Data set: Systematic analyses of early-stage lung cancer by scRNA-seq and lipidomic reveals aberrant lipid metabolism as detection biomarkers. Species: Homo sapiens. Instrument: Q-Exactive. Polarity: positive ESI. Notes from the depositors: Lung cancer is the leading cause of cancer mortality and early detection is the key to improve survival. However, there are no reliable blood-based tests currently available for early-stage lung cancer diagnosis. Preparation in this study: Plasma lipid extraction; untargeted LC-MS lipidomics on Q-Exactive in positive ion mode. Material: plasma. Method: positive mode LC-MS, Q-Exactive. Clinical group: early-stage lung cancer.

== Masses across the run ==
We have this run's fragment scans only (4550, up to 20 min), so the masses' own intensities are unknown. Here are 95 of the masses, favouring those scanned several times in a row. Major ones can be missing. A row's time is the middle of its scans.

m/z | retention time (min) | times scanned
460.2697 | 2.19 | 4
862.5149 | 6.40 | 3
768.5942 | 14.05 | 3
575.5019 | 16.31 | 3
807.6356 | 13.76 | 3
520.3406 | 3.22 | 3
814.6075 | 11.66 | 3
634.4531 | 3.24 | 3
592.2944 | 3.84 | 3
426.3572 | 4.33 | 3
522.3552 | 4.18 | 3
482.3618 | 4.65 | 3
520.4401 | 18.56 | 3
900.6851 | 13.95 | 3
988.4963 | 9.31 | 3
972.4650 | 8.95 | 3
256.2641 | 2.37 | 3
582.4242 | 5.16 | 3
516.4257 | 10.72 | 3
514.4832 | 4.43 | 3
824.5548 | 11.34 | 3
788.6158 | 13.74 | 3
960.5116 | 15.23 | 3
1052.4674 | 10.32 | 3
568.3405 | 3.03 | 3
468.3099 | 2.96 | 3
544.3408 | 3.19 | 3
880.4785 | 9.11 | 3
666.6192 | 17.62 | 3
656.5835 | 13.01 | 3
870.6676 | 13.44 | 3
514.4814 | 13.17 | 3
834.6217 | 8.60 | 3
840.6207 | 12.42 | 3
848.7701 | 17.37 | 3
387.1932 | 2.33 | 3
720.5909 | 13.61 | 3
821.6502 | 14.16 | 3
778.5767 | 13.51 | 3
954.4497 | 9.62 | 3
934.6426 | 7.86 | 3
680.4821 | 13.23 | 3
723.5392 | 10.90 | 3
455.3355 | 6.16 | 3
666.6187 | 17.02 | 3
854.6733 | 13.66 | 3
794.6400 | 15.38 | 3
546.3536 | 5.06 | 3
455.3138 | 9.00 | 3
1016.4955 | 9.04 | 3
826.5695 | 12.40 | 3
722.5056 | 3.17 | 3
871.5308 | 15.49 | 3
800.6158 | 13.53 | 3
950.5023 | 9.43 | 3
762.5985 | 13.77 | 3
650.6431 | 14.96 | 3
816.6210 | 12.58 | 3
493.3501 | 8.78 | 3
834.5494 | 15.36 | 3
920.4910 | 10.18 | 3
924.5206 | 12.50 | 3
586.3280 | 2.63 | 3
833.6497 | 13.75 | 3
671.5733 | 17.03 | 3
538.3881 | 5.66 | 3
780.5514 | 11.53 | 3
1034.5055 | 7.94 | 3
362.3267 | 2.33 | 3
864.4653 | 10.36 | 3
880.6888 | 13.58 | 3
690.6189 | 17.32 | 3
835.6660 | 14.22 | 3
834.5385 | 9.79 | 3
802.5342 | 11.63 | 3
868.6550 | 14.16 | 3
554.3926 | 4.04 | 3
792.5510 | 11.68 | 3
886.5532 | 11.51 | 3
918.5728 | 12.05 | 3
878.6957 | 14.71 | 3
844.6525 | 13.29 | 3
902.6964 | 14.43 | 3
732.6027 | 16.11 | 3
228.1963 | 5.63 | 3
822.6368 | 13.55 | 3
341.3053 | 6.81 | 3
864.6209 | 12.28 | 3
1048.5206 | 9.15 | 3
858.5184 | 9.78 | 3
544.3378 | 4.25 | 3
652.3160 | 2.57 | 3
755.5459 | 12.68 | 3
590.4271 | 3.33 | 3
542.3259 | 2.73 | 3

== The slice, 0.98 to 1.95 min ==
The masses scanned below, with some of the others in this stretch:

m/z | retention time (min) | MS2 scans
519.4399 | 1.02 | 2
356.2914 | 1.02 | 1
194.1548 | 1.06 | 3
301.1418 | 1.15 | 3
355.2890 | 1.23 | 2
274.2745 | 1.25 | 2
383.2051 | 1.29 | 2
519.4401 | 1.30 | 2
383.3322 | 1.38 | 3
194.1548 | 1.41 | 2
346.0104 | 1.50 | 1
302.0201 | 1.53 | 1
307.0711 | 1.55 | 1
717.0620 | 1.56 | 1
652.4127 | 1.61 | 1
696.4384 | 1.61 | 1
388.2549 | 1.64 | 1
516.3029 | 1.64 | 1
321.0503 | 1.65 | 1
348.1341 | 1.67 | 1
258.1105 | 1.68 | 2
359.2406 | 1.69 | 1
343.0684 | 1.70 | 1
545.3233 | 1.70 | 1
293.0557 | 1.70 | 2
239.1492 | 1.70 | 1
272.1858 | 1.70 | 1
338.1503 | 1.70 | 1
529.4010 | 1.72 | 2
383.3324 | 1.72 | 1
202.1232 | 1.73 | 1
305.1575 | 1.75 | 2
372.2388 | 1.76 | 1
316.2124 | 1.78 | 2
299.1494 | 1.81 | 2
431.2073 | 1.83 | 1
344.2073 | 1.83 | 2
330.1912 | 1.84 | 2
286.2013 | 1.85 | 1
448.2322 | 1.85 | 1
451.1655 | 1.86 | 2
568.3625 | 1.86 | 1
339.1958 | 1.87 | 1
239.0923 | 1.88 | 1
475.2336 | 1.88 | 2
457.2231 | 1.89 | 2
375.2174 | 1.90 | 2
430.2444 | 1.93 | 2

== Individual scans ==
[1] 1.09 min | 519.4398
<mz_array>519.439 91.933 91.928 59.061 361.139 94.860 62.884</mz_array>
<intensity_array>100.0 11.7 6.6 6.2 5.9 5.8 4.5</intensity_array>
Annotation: Ion formula C31H60NaO4+; adduct and structure open. This ion alone may not settle the call.

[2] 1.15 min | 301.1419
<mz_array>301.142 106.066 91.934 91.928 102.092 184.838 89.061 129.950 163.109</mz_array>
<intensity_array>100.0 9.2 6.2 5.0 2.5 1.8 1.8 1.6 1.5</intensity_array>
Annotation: Fragments with one fitting formula: 106.066 C7H8N+, 89.061 C4H9O2+. Possible markers: 89.061 (polyethylene glycol unit).

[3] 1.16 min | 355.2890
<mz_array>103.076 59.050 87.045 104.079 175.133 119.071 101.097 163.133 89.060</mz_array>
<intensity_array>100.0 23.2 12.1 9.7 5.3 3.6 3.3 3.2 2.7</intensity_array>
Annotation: Ion C17H40NO6+, likely [M+NH4]+ of C17H36O6; structure open. What was isolated is the M+1 isotope of that ion. Estimated probability 0.76.

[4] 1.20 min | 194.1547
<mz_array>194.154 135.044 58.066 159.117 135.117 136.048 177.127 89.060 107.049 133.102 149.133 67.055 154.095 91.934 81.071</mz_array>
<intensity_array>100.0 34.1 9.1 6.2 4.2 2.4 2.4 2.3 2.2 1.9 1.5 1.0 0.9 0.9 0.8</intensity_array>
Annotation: Ion C12H20NO+, likely [M+H]+ of C12H19NO; structure open.

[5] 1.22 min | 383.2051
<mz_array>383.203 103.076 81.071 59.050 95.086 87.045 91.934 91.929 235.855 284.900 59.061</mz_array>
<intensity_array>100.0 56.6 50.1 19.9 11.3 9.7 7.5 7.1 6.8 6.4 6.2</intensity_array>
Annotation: Ranked ion formulas (unconfirmed): C20H31O7+, score 0.20. Fragments with one fitting formula: 95.086 C7H11+, 87.045 C4H7O2+, 81.071 C6H9+, 59.061 C2H7N2+, 59.050 C3H7O+.

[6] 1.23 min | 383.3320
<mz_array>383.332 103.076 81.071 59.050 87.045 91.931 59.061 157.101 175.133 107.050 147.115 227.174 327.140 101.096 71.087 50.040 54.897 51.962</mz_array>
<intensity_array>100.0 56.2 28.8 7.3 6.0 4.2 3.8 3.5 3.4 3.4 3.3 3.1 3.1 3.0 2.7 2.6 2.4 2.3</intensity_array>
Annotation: Ion formula probably C27H43O+. A better scan would help confirm this.

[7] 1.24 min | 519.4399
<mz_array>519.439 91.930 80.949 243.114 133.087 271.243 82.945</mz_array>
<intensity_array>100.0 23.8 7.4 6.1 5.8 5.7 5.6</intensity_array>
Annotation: Ion formula C31H60NaO4+; adduct and structure open. This ion alone may not settle the call.

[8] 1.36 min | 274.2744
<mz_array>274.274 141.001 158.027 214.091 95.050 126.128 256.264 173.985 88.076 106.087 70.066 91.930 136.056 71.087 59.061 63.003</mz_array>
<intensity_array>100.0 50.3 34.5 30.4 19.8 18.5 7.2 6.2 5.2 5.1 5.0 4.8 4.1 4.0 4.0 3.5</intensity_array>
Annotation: Ion formula C16H36NO2+; adduct and structure open.

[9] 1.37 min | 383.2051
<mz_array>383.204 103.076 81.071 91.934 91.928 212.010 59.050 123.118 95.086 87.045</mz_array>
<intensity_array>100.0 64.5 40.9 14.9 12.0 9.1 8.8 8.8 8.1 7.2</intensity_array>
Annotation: Ranked ion formulas (unconfirmed): C20H31O7+, score 0.27; C18H32NaO7+, score 0.10. Fragments with one fitting formula: 123.118 C9H15+, 95.086 C7H11+, 87.045 C4H7O2+, 81.071 C6H9+, 59.050 C3H7O+.

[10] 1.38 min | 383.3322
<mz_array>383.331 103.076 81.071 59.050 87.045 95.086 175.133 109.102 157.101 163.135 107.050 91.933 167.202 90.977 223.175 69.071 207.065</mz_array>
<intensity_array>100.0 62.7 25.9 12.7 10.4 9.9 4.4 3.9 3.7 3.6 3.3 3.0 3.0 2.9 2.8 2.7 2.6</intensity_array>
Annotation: Ion formula C27H43O+; adduct and structure open. A better scan would help confirm this.

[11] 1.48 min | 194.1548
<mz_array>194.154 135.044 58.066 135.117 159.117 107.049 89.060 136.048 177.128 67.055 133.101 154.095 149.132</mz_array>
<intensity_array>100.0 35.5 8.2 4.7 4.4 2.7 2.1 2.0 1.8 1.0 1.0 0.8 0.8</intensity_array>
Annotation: Ion C12H20NO+, likely [M+H]+ of C12H19NO; structure open.

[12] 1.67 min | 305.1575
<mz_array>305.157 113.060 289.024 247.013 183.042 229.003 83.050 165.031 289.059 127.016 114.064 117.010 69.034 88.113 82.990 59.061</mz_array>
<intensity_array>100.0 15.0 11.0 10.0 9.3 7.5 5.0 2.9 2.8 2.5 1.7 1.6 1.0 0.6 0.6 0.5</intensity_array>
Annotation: Ion formula C12H26NaO7+; adduct and structure open. This ion alone may not settle the call.

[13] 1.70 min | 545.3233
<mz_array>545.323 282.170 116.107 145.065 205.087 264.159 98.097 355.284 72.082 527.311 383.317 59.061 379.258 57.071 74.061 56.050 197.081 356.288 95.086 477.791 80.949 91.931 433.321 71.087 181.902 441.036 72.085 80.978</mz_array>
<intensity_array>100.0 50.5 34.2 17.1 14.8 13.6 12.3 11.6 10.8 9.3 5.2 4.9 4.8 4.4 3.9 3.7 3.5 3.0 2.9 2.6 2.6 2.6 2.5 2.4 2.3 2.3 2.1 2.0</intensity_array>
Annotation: Ion C30H45N2O7+, likely [M+H]+ of C30H44N2O7; structure open. Estimated probability 0.78.
Annotated peaks: 56.050: C3H6N+; 57.071: C4H9+; 59.061: C2H7N2+; 71.087: C5H11+; 72.082: C4H10N+; 74.061: C3H8NO+; 95.086: C7H11+; 98.097: C6H12N+; 116.107: C6H14NO+; 145.065: C10H9O+; 197.081: C10H13O4+; 205.087: C12H13O3+; 264.159: C15H22NO3+; 282.170: C15H24NO4+; 355.284: C21H39O4+; 433.321: C29H41N2O+; 527.311: C30H43N2O6+; 545.323: precursor
Chance of each structure for C30H44N2O7 [M+H]+: CC(C)NCC(O)COc1ccc(CCC(=O)N(CC(O)COc2ccc(CCC(=O)O)cc2)C(C)C)cc1 39%; something else 61%

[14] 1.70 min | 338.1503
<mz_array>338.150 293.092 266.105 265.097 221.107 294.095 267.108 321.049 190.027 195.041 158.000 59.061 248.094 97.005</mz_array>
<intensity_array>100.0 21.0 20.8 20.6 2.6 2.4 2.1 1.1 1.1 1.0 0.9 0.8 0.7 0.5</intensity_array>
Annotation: [M+H]+ of C19H19N3O3, probably Zolpidem carboxylic acid, Cc1ccc2nc(-c3ccc(C(=O)O)cc3)c(CC(=O)N(C)C)n2c1. Estimated probability 0.86.
Annotated peaks: 221.107: C15H13N2+; 265.097: C16H13N2O2+; 293.092: C17H13N2O3+; 338.150: precursor
Chance of each structure for C19H19N3O3 [M+H]+: Zolpidem carboxylic acid, Cc1ccc2nc(-c3ccc(C(=O)O)cc3)c(CC(=O)N(C)C)n2c1 86%; Cc1ccc(-c2nc3ccc(C(=O)O)cn3c2CC(=O)N(C)C)cc1 9%; something else 5%

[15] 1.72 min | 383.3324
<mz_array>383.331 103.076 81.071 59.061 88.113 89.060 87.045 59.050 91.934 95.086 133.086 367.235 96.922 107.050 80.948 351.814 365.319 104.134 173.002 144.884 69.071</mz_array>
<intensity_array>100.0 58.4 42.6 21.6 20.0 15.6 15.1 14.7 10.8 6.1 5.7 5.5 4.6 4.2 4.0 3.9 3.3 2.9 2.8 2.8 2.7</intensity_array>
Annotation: Fragments with one fitting formula: 95.086 C7H11+, 89.060 C4H9O2+, 88.113 C5H14N+, 87.045 C4H7O2+, 81.071 C6H9+, 59.061 C2H7N2+, 59.050 C3H7O+. Possible markers: 89.060 (polyethylene glycol unit).

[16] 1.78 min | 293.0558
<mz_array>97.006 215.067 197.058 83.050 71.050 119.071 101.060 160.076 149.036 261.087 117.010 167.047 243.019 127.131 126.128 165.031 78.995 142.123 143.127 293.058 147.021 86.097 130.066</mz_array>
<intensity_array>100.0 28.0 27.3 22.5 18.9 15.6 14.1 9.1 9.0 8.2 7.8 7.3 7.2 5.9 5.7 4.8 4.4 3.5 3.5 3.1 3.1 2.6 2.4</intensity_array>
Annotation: Ion C7H19O8P2+, likely [M+H]+ of C7H18O8P2; structure open. A better scan would help confirm this. Estimated probability 0.88.
Annotated peaks: 71.050: C4H7O+; 83.050: C5H7O+; 97.006: CH6O3P+; 101.060: C5H9O2+; 119.071: C5H11O3+; 149.036: C5H10O3P+; 165.031: C5H10O4P+; 167.047: C5H12O4P+; 197.058: C6H14O5P+; 243.019: C6H13O6P2+; 293.058: precursor
Chance of each structure for C7H18O8P2 [M+H]+: CP(=O)(O)OCC(CO)(CO)COP(C)(=O)O 37%; something else 63%

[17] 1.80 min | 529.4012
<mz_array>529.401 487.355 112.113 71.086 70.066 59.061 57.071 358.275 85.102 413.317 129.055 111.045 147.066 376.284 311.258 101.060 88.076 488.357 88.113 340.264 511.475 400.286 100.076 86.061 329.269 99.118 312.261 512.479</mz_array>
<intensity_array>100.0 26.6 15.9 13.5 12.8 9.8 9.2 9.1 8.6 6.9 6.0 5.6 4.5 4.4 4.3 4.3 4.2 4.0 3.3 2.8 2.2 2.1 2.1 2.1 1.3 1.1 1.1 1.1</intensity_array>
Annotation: Ion C32H53N2O4+, likely [M]+ of C32H53N2O4; structure open. Estimated probability 0.98. Likely class: Steroids and steroid derivatives.
Annotated peaks: 57.071: C4H9+; 59.061: C2H7N2+; 70.066: C4H8N+; 71.086: C5H11+; 85.102: C6H13+; 86.061: C4H8NO+; 88.076: C4H10NO+; 88.113: C5H14N+; 99.118: C7H15+; 100.076: C5H10NO+; 101.060: C5H9O2+; 111.045: C6H7O2+; 112.113: C7H14N+; 129.055: C6H9O3+; 147.066: C6H11O4+; 311.258: C19H35O3+; 329.269: C19H37O4+; 340.264: C23H34NO+; 358.275: C23H36NO2+; 376.284: C23H38NO3+; 400.286: C25H38NO3+; 413.317: C26H41N2O2+; 487.355: C29H47N2O4+; 529.401: precursor

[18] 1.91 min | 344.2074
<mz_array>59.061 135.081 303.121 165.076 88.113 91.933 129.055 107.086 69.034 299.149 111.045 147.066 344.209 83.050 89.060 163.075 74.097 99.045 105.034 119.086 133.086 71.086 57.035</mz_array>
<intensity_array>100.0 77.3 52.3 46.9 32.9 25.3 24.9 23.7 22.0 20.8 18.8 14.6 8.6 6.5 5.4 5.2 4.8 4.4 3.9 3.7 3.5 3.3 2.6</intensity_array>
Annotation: Ion formula probably C17H30NO6+. The call may need more than this one scan. Estimated probability 0.54.
Annotated peaks: 69.034: C4H5O+; 74.097: C4H12N+; 83.050: C5H7O+; 88.113: C5H14N+; 89.060: C4H9O2+; 99.045: C5H7O2+; 107.086: C8H11+; 111.045: C6H7O2+; 129.055: C6H9O3+; 135.081: C9H11O+; 147.066: C6H11O4+; 163.075: C10H11O2+; 165.076: C6H13O5+; 299.149: C15H23O6+; 344.209: precursor

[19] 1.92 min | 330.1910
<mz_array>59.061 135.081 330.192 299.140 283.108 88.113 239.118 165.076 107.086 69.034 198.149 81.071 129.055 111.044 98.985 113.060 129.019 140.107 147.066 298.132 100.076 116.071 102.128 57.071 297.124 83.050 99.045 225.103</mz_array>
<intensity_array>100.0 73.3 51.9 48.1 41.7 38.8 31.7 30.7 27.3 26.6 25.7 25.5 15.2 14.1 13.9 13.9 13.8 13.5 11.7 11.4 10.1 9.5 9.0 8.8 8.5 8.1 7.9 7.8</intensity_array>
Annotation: Ion formula probably C16H28NO6+. This ion alone may not settle the call. Estimated probability 0.62.
Annotated peaks: 57.071: C4H9+; 69.034: C4H5O+; 81.071: C6H9+; 83.050: C5H7O+; 88.113: C5H14N+; 99.045: C5H7O2+; 100.076: C5H10NO+; 102.128: C6H16N+; 107.086: C8H11+; 111.044: C6H7O2+; 113.060: C6H9O2+; 116.071: C5H10NO2+; 129.019: C5H5O4+; 129.055: C6H9O3+; 135.081: C9H11O+; 140.107: C8H14NO+; 147.066: C6H11O4+; 165.076: C6H13O5+; 198.149: C11H20NO2+; 330.192: precursor

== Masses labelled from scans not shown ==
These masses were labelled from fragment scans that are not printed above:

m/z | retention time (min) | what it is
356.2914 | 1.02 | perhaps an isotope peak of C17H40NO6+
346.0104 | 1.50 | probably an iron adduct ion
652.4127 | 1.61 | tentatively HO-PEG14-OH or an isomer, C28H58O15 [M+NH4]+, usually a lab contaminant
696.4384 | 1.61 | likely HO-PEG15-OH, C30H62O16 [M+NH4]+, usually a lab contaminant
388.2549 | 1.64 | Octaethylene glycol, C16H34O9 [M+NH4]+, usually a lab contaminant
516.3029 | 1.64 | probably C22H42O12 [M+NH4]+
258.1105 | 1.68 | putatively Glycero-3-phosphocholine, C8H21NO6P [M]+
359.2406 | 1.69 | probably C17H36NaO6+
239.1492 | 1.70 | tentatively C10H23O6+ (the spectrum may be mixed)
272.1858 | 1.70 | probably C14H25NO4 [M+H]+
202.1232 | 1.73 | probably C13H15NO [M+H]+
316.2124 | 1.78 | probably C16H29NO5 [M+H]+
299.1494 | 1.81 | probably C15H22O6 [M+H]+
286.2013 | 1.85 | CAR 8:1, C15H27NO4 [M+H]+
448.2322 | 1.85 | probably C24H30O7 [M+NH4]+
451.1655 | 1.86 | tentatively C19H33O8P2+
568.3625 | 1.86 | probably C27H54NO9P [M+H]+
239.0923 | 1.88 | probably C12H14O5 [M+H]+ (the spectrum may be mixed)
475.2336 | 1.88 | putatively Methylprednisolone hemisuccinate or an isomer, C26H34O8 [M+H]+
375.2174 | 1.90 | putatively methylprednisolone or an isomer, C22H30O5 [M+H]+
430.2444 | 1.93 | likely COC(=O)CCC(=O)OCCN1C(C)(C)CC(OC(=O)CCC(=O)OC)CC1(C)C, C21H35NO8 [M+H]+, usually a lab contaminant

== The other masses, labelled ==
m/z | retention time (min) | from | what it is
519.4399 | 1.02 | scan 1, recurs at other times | probably C31H60NaO4+ (perhaps background, or a peak's tail)
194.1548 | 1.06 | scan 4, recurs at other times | probably C12H19NO [M+H]+ (perhaps background, or a peak's tail)
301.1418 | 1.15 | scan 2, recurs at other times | unknown (perhaps background, or a peak's tail)
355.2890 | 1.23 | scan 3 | perhaps an isotope peak of C17H40NO6+
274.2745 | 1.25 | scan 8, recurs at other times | probably C16H36NO2+ (perhaps background, or a peak's tail)
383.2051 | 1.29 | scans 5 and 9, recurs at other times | unknown (perhaps background, or a peak's tail)
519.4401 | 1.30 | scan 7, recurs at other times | probably C31H60NaO4+ (perhaps background, or a peak's tail)
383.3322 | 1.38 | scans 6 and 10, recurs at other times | tentatively C27H43O+ (perhaps background, or a peak's tail)
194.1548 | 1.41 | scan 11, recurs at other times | probably C12H19NO [M+H]+ (perhaps background, or a peak's tail)
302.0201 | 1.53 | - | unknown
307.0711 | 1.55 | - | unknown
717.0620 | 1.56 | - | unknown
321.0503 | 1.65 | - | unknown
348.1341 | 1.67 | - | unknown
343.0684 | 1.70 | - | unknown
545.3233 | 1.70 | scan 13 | probably C30H44N2O7 [M+H]+
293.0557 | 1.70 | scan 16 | probably C7H18O8P2 [M+H]+
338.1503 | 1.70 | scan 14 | likely Zolpidem carboxylic acid, C19H19N3O3 [M+H]+
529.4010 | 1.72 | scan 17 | probably C32H53N2O4 [M]+
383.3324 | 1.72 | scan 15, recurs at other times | unknown (perhaps background, or a peak's tail)
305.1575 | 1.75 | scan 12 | probably C12H26NaO7+
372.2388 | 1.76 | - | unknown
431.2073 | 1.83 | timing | probably [M+H]+ of the molecule that gives 448.2322 (C24H30O7)
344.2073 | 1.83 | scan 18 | tentatively C17H30NO6+
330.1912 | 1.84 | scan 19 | tentatively C16H28NO6+
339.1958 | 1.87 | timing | probably [M+H-2H2O]+ of the molecule that gives 375.2174 (putatively methylprednisolone or an isomer)
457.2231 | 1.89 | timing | probably [M+H-H2O]+ of the molecule that gives 475.2336 (putatively Methylprednisolone hemisuccinate or an isomer)

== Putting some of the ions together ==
- At 1.85 min, 2 masses probably come from one molecule, C24H30O7: 448.2322 [M+NH4]+ and 431.2073 [M+H]+.
- At 1.88 min, 2 masses probably come from one molecule, putatively Methylprednisolone hemisuccinate or an isomer (C26H34O8): 475.2336 [M+H]+ and 457.2231 [M+H-H2O]+.
- At 1.90 min, 2 masses probably come from one molecule, putatively methylprednisolone or an isomer (C22H30O5): 375.2174 [M+H]+ and 339.1958 [M+H-2H2O]+.